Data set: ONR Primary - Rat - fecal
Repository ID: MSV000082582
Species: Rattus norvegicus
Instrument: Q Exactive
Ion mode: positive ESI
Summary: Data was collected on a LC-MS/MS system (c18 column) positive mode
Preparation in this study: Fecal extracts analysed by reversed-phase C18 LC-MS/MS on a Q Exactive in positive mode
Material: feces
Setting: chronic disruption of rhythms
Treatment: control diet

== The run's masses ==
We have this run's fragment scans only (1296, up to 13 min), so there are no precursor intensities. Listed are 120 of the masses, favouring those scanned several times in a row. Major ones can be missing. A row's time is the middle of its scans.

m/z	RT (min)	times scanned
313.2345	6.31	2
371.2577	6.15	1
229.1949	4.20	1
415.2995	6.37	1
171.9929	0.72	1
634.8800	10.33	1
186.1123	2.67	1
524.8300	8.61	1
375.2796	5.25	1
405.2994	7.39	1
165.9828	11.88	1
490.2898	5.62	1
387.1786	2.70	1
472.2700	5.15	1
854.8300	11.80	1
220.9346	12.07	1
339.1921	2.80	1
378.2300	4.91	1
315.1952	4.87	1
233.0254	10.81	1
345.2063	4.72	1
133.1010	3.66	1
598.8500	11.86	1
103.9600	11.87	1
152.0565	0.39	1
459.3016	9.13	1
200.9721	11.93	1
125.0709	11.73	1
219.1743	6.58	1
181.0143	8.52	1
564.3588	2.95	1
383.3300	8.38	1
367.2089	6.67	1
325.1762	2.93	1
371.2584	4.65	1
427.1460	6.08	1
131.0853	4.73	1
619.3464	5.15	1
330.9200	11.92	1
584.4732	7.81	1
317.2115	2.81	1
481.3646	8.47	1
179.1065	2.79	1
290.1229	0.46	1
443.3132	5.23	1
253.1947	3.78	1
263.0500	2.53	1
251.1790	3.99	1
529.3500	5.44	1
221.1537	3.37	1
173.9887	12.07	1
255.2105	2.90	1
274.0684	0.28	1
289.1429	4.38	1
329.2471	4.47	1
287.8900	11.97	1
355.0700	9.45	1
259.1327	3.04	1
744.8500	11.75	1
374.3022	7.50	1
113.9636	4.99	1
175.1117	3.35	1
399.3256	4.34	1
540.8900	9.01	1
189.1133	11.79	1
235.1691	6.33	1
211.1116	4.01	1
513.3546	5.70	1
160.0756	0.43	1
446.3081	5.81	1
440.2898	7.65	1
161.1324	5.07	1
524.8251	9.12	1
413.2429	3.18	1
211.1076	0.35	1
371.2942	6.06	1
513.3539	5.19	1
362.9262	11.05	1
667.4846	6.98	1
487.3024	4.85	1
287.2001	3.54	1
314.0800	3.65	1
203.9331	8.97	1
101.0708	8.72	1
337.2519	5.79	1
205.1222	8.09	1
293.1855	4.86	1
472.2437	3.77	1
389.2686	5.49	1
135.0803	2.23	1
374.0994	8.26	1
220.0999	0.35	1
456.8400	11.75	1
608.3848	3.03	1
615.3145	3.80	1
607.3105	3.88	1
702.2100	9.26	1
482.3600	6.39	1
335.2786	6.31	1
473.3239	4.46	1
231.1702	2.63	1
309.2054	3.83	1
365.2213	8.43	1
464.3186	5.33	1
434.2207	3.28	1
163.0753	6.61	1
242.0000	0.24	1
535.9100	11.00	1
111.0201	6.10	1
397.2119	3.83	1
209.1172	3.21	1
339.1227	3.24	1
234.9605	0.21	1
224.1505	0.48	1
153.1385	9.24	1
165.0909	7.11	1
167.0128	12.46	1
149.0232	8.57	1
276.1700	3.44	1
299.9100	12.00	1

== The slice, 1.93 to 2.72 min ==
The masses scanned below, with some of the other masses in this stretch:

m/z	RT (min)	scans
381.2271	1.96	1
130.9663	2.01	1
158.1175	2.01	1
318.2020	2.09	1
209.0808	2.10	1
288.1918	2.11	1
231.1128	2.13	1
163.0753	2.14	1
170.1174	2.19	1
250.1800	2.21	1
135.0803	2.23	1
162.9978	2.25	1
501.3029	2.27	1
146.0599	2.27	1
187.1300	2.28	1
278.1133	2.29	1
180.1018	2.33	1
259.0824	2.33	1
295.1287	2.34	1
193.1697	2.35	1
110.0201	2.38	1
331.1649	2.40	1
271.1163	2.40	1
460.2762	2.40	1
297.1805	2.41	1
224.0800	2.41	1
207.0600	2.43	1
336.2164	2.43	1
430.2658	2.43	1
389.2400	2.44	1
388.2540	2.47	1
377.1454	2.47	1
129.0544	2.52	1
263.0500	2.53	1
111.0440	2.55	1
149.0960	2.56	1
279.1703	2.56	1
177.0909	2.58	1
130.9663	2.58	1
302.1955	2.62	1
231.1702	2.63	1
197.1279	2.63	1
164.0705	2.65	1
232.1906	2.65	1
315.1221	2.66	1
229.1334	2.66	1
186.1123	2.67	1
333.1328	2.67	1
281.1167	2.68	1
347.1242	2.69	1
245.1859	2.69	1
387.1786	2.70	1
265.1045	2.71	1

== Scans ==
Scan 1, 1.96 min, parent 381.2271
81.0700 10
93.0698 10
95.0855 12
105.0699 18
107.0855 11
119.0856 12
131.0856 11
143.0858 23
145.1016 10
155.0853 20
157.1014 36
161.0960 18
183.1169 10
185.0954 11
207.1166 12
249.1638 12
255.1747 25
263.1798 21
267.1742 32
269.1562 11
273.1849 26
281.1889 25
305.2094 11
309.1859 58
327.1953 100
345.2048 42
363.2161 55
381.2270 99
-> The ion is C21H33O6+. Confidence 1.00.
Peak formulas, by exact mass: m/z 381.2270 precursor; m/z 363.2161 C21H31O5+ (H2O lost); m/z 345.2048 C21H29O4+ (2 H2O lost); m/z 327.1953 C21H27O3+ (3 H2O lost); m/z 309.1859 C21H25O2+; m/z 273.1849 C18H25O2+; m/z 267.1742 C19H23O+; m/z 263.1798 C20H23+; m/z 255.1747 C18H23O+; m/z 249.1638 C19H21+; m/z 207.1166 C16H15+; m/z 185.0954 C13H13O+; m/z 183.1169 C14H15+; m/z 161.0960 C11H13O+; m/z 157.1014 C12H13+; m/z 155.0853 C12H11+; m/z 145.1016 C11H13+; m/z 143.0858 C11H11+; m/z 131.0856 C10H11+; m/z 119.0856 C9H11+; m/z 107.0855 C8H11+; m/z 105.0699 C8H9+; m/z 95.0855 C7H11+; m/z 93.0698 C7H9+; m/z 81.0700 C6H9+

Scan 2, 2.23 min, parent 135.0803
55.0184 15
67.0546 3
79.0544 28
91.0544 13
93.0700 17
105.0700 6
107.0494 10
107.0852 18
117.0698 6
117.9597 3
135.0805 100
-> The ion is C9H11O+. Confidence 1.00.
Peak formulas, by exact mass: m/z 135.0805 precursor; m/z 117.0698 C9H9+ (H2O lost); m/z 107.0852 C8H11+ (CO lost); m/z 107.0494 C7H7O+ (C2H4 lost); m/z 105.0700 C8H9+ (CH2O lost); m/z 93.0700 C7H9+ (C2H2O lost); m/z 91.0544 C7H7+ (C2H4O lost); m/z 79.0544 C6H7+ (C3H4O lost); m/z 67.0546 C5H7+ (C4H4O lost); m/z 55.0184 C3H3O+ (C6H8 lost)

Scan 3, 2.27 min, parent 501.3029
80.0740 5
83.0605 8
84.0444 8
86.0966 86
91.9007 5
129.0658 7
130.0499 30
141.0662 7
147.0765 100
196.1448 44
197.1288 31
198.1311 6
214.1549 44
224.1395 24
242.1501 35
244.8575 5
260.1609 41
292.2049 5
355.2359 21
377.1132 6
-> Likely formula C22H40N6O7 ([M+H]+, ion C22H41N6O7+). Confidence 0.98.
Peak formulas, by exact mass: m/z 260.1609 C11H22N3O4+; m/z 242.1501 C11H20N3O3+; m/z 224.1395 C11H18N3O2+; m/z 214.1549 C10H20N3O2+; m/z 197.1288 C10H17N2O2+; m/z 196.1448 C10H18N3O+; m/z 147.0765 C5H11N2O3+; m/z 141.0662 C6H9N2O2+; m/z 130.0499 C5H8NO3+; m/z 129.0658 C5H9N2O2+; m/z 86.0966 C5H12N+; m/z 84.0444 C4H6NO+; m/z 83.0605 C4H7N2+
Ranked candidates for C22H40N6O7 [M+H]+: CC(C)CC(NC(=O)C(N)CCC(N)=O)C(=O)NC(CC(C)C)C(=O)NC(CCC(N)=O)C(=O)O (in silico), p=0.11; CCC(C)C(NC(=O)C(N)CCC(N)=O)C(=O)NC(CC(C)C)C(=O)NC(CCC(N)=O)C(=O)O (in silico), p=0.04; not listed, p=0.85

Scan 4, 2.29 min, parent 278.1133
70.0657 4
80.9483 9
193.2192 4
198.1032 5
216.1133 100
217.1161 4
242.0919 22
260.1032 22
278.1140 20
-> Likely formula C13H15N3O4 ([M+H]+, ion C13H16N3O4+). Confidence 0.72.
Peak formulas, by exact mass: m/z 278.1140 precursor; m/z 260.1032 C13H14N3O3+ (H2O lost); m/z 242.0919 C13H12N3O2+ (2 H2O lost); m/z 216.1133 C12H14N3O+ (CH2O3 lost); m/z 198.1032 C12H12N3+ (CH4O4 lost)

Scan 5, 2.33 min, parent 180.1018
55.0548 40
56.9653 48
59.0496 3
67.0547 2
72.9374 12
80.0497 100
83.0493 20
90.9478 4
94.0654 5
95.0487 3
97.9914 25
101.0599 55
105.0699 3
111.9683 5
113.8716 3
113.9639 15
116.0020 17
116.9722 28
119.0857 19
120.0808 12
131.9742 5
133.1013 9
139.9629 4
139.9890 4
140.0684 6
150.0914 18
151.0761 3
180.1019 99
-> The ion is C10H14NO2+. Confidence 1.00.
Peak formulas, by exact mass: m/z 180.1019 precursor; m/z 150.0914 C9H12NO+ (CH2O lost); m/z 120.0808 C8H10N+ (C2H4O2 lost); m/z 119.0857 C9H11+ (CH3NO2 lost); m/z 101.0599 C5H9O2+ (C5H5N lost); m/z 94.0654 C6H8N+ (C4H6O2 lost); m/z 83.0493 C5H7O+ (C5H7NO lost); m/z 80.0497 C5H6N+; m/z 55.0548 C4H7+
Ranked candidates for C10H14NO2 [M]+: carboxybutylpyridinium, O=C(O)CCCC[n+]1ccccc1, p=0.29; not listed, p=0.71

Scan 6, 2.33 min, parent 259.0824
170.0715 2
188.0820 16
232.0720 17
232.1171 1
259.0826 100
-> Likely formula C12H10N4O3 ([M+H]+, ion C12H11N4O3+). Confidence 0.98.
Peak formulas, by exact mass: m/z 259.0826 precursor; m/z 232.0720 C11H10N3O3+ (HCN lost); m/z 188.0820 C10H10N3O+ (C2HNO2 lost); m/z 170.0715 C10H8N3+ (C2H3NO3 lost)
Ranked candidates for C12H10N4O3 [M+H]+: 8-methoxy-7-methyl-1H-benzo[g]pteridine-2,4-dione, COc1cc2nc3[nH]c(=O)[nH]c(=O)c3nc2cc1C, p=0.10; 11-hydroxylumichrome, Cc1cc2nc3[nH]c(=O)[nH]c(=O)c3nc2cc1CO, p=0.07; not listed, p=0.83

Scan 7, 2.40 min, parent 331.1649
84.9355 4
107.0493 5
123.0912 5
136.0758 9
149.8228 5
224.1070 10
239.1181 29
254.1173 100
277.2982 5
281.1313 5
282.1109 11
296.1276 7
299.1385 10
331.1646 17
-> Ion formula probably C18H23N2O4+. Confidence 0.62.
Peak formulas, by exact mass: m/z 331.1646 precursor; m/z 299.1385 C17H19N2O3+ (CH4O lost); m/z 296.1276 C18H18NO3+ (H2O + NH3 lost); m/z 254.1173 C16H16NO2+ (C2H7NO2 lost); m/z 239.1181 C15H15N2O+ (C3H8O3 lost); m/z 224.1070 C15H14NO+; m/z 136.0758 C8H10NO+; m/z 123.0912 C7H11N2+; m/z 107.0493 C7H7O+

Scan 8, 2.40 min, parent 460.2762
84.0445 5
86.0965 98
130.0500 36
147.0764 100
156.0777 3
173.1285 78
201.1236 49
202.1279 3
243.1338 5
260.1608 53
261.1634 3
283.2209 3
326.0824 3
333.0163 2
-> Likely formula C20H37N5O7 ([M+H]+, ion C20H38N5O7+). Confidence 1.00.
Peak formulas, by exact mass: m/z 260.1608 C11H22N3O4+; m/z 243.1338 C11H19N2O4+; m/z 201.1236 C9H17N2O3+; m/z 173.1285 C8H17N2O2+; m/z 147.0764 C5H11N2O3+; m/z 130.0500 C5H8NO3+; m/z 86.0965 C5H12N+; m/z 84.0445 C4H6NO+

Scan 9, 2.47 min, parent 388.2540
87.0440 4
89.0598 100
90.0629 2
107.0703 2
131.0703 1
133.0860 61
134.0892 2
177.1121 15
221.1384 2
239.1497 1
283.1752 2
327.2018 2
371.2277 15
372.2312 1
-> Octaethylene glycol, OCCOCCOCCOCCOCCOCCOCCOCCO; C16H34O9, [M+NH4]+. No standard was run. Confidence 0.90.
Peak formulas, by exact mass: m/z 371.2277 C16H35O9+ (NH3 lost); m/z 177.1121 C8H17O4+ (piece *CCOCCOCCOCCO); m/z 133.0860 C6H13O3+ (piece *CCOCCOCCO); m/z 89.0598 C4H9O2+ (piece *CCOCCO)
Ranked candidates for C16H34O9 [M+NH4]+: Octaethylene glycol, OCCOCCOCCOCCOCCOCCOCCOCCO, p=0.90; not listed, p=0.10

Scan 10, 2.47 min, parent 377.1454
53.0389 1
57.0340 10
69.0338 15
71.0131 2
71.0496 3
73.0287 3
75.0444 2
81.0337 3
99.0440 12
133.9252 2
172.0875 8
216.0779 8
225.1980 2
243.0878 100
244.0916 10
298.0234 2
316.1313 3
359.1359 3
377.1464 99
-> [M+H]+, C17H20N4O6, Cc1cc2nc3c(O)nc(=O)nc-3n(CC(O)C(O)C(O)CO)c2cc1C, Riboflavin [level 2].
Peak formulas, by exact mass: m/z 377.1464 precursor; m/z 359.1359 C17H19N4O5+ (H2O lost); m/z 243.0878 C12H11N4O2+ (piece *n1c2nc(=O)nc(O)c-2nc2cc(C)c(C)cc21); m/z 172.0875 C10H10N3+; m/z 99.0440 C5H7O2+; m/z 81.0337 C5H5O+; m/z 75.0444 C3H7O2+; m/z 73.0287 C3H5O2+; m/z 71.0496 C4H7O+; m/z 71.0131 C3H3O2+; m/z 69.0338 C4H5O+; m/z 57.0340 C3H5O+; m/z 53.0389 C4H5+

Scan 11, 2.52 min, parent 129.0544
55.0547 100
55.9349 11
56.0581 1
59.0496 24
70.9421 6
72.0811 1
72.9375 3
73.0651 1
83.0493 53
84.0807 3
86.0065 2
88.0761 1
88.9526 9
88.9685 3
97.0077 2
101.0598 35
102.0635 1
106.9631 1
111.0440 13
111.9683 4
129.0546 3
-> Likely formula C6H8O3 ([M+H]+, ion C6H9O3+). Confidence 0.80.
Peak formulas, by exact mass: m/z 129.0546 precursor; m/z 111.0440 C6H7O2+ (H2O lost); m/z 101.0598 C5H9O2+ (CO lost); m/z 83.0493 C5H7O+ (CH2O2 lost); m/z 59.0496 C3H7O+ (C3H2O2 lost); m/z 55.0547 C4H7+ (C2H2O3 lost)
Ranked candidates for C6H8O3 [M+H]+: Oxepane-2,7-dione, O=C1CCCCC(=O)O1, p=0.14; not listed, p=0.86

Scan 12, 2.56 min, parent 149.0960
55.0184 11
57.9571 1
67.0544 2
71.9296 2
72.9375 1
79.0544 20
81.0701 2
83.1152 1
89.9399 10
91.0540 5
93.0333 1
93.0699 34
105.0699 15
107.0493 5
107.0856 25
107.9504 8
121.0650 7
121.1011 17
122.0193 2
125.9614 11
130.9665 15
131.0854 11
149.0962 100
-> The ion is C10H13O+. Confidence 1.00.
Peak formulas, by exact mass: m/z 149.0962 precursor; m/z 131.0854 C10H11+ (H2O lost); m/z 121.1011 C9H13+ (CO lost); m/z 121.0650 C8H9O+ (C2H4 lost); m/z 107.0856 C8H11+ (C2H2O lost); m/z 107.0493 C7H7O+ (C3H6 lost); m/z 105.0699 C8H9+ (C2H4O lost); m/z 93.0699 C7H9+ (C3H4O lost); m/z 91.0540 C7H7+ (C3H6O lost); m/z 81.0701 C6H9+ (C4H4O lost); m/z 79.0544 C6H7+ (C4H6O lost); m/z 67.0544 C5H7+ (C5H6O lost); m/z 55.0184 C3H3O+ (C7H10 lost)

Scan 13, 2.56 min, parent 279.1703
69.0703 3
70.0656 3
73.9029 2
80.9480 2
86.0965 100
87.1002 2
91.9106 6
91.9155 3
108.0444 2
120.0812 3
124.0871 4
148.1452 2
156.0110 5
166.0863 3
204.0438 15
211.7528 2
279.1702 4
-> Likely formula C15H22N2O3 ([M+H]+, ion C15H23N2O3+). Confidence 0.98.
Peak formulas, by exact mass: m/z 279.1702 precursor; m/z 86.0965 C5H12N+
Ranked candidates for C15H22N2O3 [M+H]+: H-Ile-Phe, CCC(C)C(N)C(=O)NC(Cc1ccccc1)C(=O)O, p=0.16; H-Leu-Phe-OH, CC(C)CC(N)C(=O)NC(Cc1ccccc1)C(=O)O, p=0.12; not listed, p=0.72

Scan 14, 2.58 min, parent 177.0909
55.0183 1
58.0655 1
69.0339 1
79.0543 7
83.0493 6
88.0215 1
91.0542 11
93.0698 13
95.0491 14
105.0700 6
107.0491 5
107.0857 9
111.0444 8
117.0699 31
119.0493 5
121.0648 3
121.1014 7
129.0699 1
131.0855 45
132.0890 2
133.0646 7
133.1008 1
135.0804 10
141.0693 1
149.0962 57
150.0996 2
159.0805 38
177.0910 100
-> Likely formula C11H12O2 ([M+H]+, ion C11H13O2+). Confidence 0.85.
Peak formulas, by exact mass: m/z 177.0910 precursor; m/z 159.0805 C11H11O+ (H2O lost); m/z 149.0962 C10H13O+ (CO lost); m/z 135.0804 C9H11O+ (C2H2O lost); m/z 133.0646 C9H9O+ (C2H4O lost); m/z 131.0855 C10H11+ (CH2O2 lost); m/z 121.1014 C9H13+ (C2O2 lost); m/z 121.0648 C8H9O+ (C3H4O lost); m/z 119.0493 C8H7O+ (C3H6O lost); m/z 117.0699 C9H9+ (C2H4O2 lost); m/z 111.0444 C6H7O2+ (C5H6 lost); m/z 107.0857 C8H11+ (C3H2O2 lost); m/z 107.0491 C7H7O+ (C4H6O lost); m/z 105.0700 C8H9+ (C3H4O2 lost); m/z 95.0491 C6H7O+ (C5H6O lost); m/z 93.0698 C7H9+ (C4H4O2 lost); m/z 91.0542 C7H7+ (C4H6O2 lost); m/z 83.0493 C5H7O+ (C6H6O lost); m/z 79.0543 C6H7+ (C5H6O2 lost)
Ranked candidates for C11H12O2 [M+H]+: tetracyclo[6.3.0.02,6.05,9]undecane-3,11-dione, O=C1CC2C3CC(=O)C4C3CC2C14, p=0.06; 2,3a,5,6,7,7a-hexahydro-1H-cyclopenta[a]pentalene-3,4-dione, O=C1CCC2=C1C1C(=O)CCC1C2, p=0.04; not listed, p=0.90

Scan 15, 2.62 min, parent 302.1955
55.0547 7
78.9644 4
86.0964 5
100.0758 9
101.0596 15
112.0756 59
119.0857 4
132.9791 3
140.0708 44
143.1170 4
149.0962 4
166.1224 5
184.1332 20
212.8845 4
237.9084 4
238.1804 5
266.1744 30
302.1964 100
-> Likely formula C15H27NO5 ([M+H]+, ion C15H28NO5+). Confidence 0.92.
Peak formulas, by exact mass: m/z 302.1964 precursor; m/z 266.1744 C15H24NO3+ (2 H2O lost); m/z 238.1804 C14H24NO2+ (CH2O2 + H2O lost); m/z 184.1332 C10H18NO2+; m/z 166.1224 C10H16NO+; m/z 149.0962 C10H13O+; m/z 140.0708 C7H10NO2+; m/z 119.0857 C9H11+; m/z 112.0756 C6H10NO+; m/z 101.0596 C5H9O2+; m/z 100.0758 C5H10NO+; m/z 86.0964 C5H12N+; m/z 55.0547 C4H7+

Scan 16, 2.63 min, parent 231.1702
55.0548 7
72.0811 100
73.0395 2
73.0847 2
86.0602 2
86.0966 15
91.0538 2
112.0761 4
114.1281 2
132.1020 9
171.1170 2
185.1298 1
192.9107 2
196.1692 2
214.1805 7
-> Likely formula C11H22N2O3 ([M+H]+, ion C11H23N2O3+). Confidence 0.98.
Peak formulas, by exact mass: m/z 132.1020 C6H14NO2+ (C5H9NO lost); m/z 86.0966 C5H12N+; m/z 72.0811 C4H10N+; m/z 55.0548 C4H7+
Ranked candidates for C11H22N2O3 [M+H]+: Valylleucine, CC(C)CC(NC(=O)C(N)C(C)C)C(=O)O, p=0.08; ValylIsoleucine, CCC(C)C(NC(=O)C(N)C(C)C)C(=O)O, p=0.05; not listed, p=0.87

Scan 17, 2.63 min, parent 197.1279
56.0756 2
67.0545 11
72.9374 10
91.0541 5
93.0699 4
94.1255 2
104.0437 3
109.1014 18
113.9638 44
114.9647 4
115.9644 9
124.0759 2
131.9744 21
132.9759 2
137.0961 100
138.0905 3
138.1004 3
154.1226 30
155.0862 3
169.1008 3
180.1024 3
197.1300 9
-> The ion is C10H17N2O2+. Confidence 0.97.
Peak formulas, by exact mass: m/z 197.1300 precursor; m/z 154.1226 C9H16NO+ (HNCO lost); m/z 137.0961 C9H13O+ (CH4N2O lost); m/z 109.1014 C8H13+ (C2H4N2O2 lost); m/z 91.0541 C7H7+; m/z 67.0545 C5H7+

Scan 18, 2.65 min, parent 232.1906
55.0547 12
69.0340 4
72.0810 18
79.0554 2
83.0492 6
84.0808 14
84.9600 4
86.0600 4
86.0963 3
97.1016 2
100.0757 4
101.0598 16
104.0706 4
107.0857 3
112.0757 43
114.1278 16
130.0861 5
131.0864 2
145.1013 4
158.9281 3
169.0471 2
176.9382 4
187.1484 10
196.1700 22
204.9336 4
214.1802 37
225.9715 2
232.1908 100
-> Likely formula C12H25NO3 ([M+H]+, ion C12H26NO3+). Confidence 0.96.
Peak formulas, by exact mass: m/z 232.1908 precursor; m/z 214.1802 C12H24NO2+ (H2O lost); m/z 196.1700 C12H22NO+ (2 H2O lost); m/z 130.0861 C6H12NO2+; m/z 114.1278 C7H16N+; m/z 112.0757 C6H10NO+; m/z 107.0857 C8H11+; m/z 104.0706 C4H10NO2+; m/z 101.0598 C5H9O2+; m/z 100.0757 C5H10NO+; m/z 97.1016 C7H13+; m/z 86.0963 C5H12N+; m/z 86.0600 C4H8NO+; m/z 84.0808 C5H10N+; m/z 83.0492 C5H7O+; m/z 72.0810 C4H10N+; m/z 69.0340 C4H5O+; m/z 55.0547 C4H7+

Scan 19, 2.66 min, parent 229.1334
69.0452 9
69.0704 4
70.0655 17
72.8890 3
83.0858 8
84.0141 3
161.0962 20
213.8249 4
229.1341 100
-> Likely formula C14H16N2O ([M+H]+, ion C14H17N2O+). Confidence 0.90.
Peak formulas, by exact mass: m/z 229.1341 precursor; m/z 161.0962 C11H13O+ (C3H4N2 lost); m/z 83.0858 C6H11+; m/z 70.0655 C4H8N+; m/z 69.0704 C5H9+; m/z 69.0452 C3H5N2+

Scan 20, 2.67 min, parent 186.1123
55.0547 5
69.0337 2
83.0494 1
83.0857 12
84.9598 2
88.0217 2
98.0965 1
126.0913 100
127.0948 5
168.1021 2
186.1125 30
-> The ion is C9H16NO3+. Confidence 0.99.
Peak formulas, by exact mass: m/z 186.1125 precursor; m/z 126.0913 C7H12NO+ (C2H4O2 lost); m/z 83.0857 C6H11+; m/z 55.0547 C4H7+

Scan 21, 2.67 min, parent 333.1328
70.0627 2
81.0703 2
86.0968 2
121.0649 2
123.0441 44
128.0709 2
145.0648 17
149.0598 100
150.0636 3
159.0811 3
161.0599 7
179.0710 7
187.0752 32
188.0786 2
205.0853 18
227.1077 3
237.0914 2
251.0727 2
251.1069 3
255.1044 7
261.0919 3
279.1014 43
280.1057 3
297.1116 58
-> The ion is C18H21O6+. Confidence 1.00.
Peak formulas, by exact mass: m/z 297.1116 C18H17O4+ (2 H2O lost); m/z 279.1014 C18H15O3+ (3 H2O lost); m/z 205.0853 C12H13O3+; m/z 187.0752 C12H11O2+; m/z 179.0710 C10H11O3+; m/z 161.0599 C10H9O2+; m/z 149.0598 C9H9O2+; m/z 145.0648 C10H9O+; m/z 123.0441 C7H7O2+

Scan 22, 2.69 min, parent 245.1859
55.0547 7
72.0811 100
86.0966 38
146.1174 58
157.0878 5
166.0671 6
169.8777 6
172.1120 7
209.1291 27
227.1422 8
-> Likely formula C12H24N2O3 ([M+H]+, ion C12H25N2O3+). Confidence 0.96.
Peak formulas, by exact mass: m/z 146.1174 C7H16NO2+ (C5H9NO lost); m/z 86.0966 C5H12N+; m/z 72.0811 C4H10N+; m/z 55.0547 C4H7+

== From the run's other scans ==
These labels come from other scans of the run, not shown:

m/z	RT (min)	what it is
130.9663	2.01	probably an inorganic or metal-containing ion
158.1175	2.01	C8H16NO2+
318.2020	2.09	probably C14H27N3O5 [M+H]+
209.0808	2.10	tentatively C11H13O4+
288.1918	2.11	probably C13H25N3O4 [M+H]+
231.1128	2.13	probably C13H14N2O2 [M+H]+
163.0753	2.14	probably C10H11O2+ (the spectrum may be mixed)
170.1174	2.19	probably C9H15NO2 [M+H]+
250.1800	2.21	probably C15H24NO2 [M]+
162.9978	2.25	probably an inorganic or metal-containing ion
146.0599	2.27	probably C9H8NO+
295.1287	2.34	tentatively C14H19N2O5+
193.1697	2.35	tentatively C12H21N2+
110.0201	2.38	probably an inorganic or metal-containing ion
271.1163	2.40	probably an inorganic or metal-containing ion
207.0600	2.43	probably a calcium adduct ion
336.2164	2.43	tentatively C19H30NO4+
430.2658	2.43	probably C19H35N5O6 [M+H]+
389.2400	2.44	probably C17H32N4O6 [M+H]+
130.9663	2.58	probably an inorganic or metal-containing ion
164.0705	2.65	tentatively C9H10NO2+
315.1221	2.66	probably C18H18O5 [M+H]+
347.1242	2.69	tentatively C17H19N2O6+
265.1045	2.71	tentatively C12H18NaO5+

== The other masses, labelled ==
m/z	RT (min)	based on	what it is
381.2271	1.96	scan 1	C21H33O6+
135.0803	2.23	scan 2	C9H11O+
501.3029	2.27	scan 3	probably C22H40N6O7 [M+H]+
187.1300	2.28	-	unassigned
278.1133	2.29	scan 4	probably C13H15N3O4 [M+H]+
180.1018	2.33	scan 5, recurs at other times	C10H14NO2+ (perhaps background, or a peak's tail)
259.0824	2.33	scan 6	probably C12H10N4O3 [M+H]+
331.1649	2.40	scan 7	tentatively C18H23N2O4+
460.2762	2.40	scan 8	probably C20H37N5O7 [M+H]+
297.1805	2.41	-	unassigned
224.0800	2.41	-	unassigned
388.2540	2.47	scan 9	Octaethylene glycol, C16H34O9 [M+NH4]+, usually a lab contaminant
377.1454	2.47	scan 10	putatively Riboflavin, C17H20N4O6 [M+H]+
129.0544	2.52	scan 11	probably C6H8O3 [M+H]+
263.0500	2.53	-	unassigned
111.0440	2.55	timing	probably [M+H-H2O]+ of the molecule that gives 129.0544 (C6H8O3)
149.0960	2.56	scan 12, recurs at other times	C10H13O+ (perhaps background, or a peak's tail)
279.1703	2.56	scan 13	probably C15H22N2O3 [M+H]+
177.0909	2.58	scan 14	probably C11H12O2 [M+H]+
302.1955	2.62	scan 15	probably C15H27NO5 [M+H]+
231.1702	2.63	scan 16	probably C11H22N2O3 [M+H]+
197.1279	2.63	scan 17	C10H17N2O2+
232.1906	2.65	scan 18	probably C12H25NO3 [M+H]+
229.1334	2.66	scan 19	probably C14H16N2O [M+H]+
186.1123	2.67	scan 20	C9H16NO3+
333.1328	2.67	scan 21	C18H21O6+
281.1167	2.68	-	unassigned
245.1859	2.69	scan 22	probably C12H24N2O3 [M+H]+
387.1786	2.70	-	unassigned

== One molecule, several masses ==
- At 2.52 min, 2 masses probably come from one molecule, C6H8O3: 129.0544 [M+H]+ and 111.0440 [M+H-H2O]+.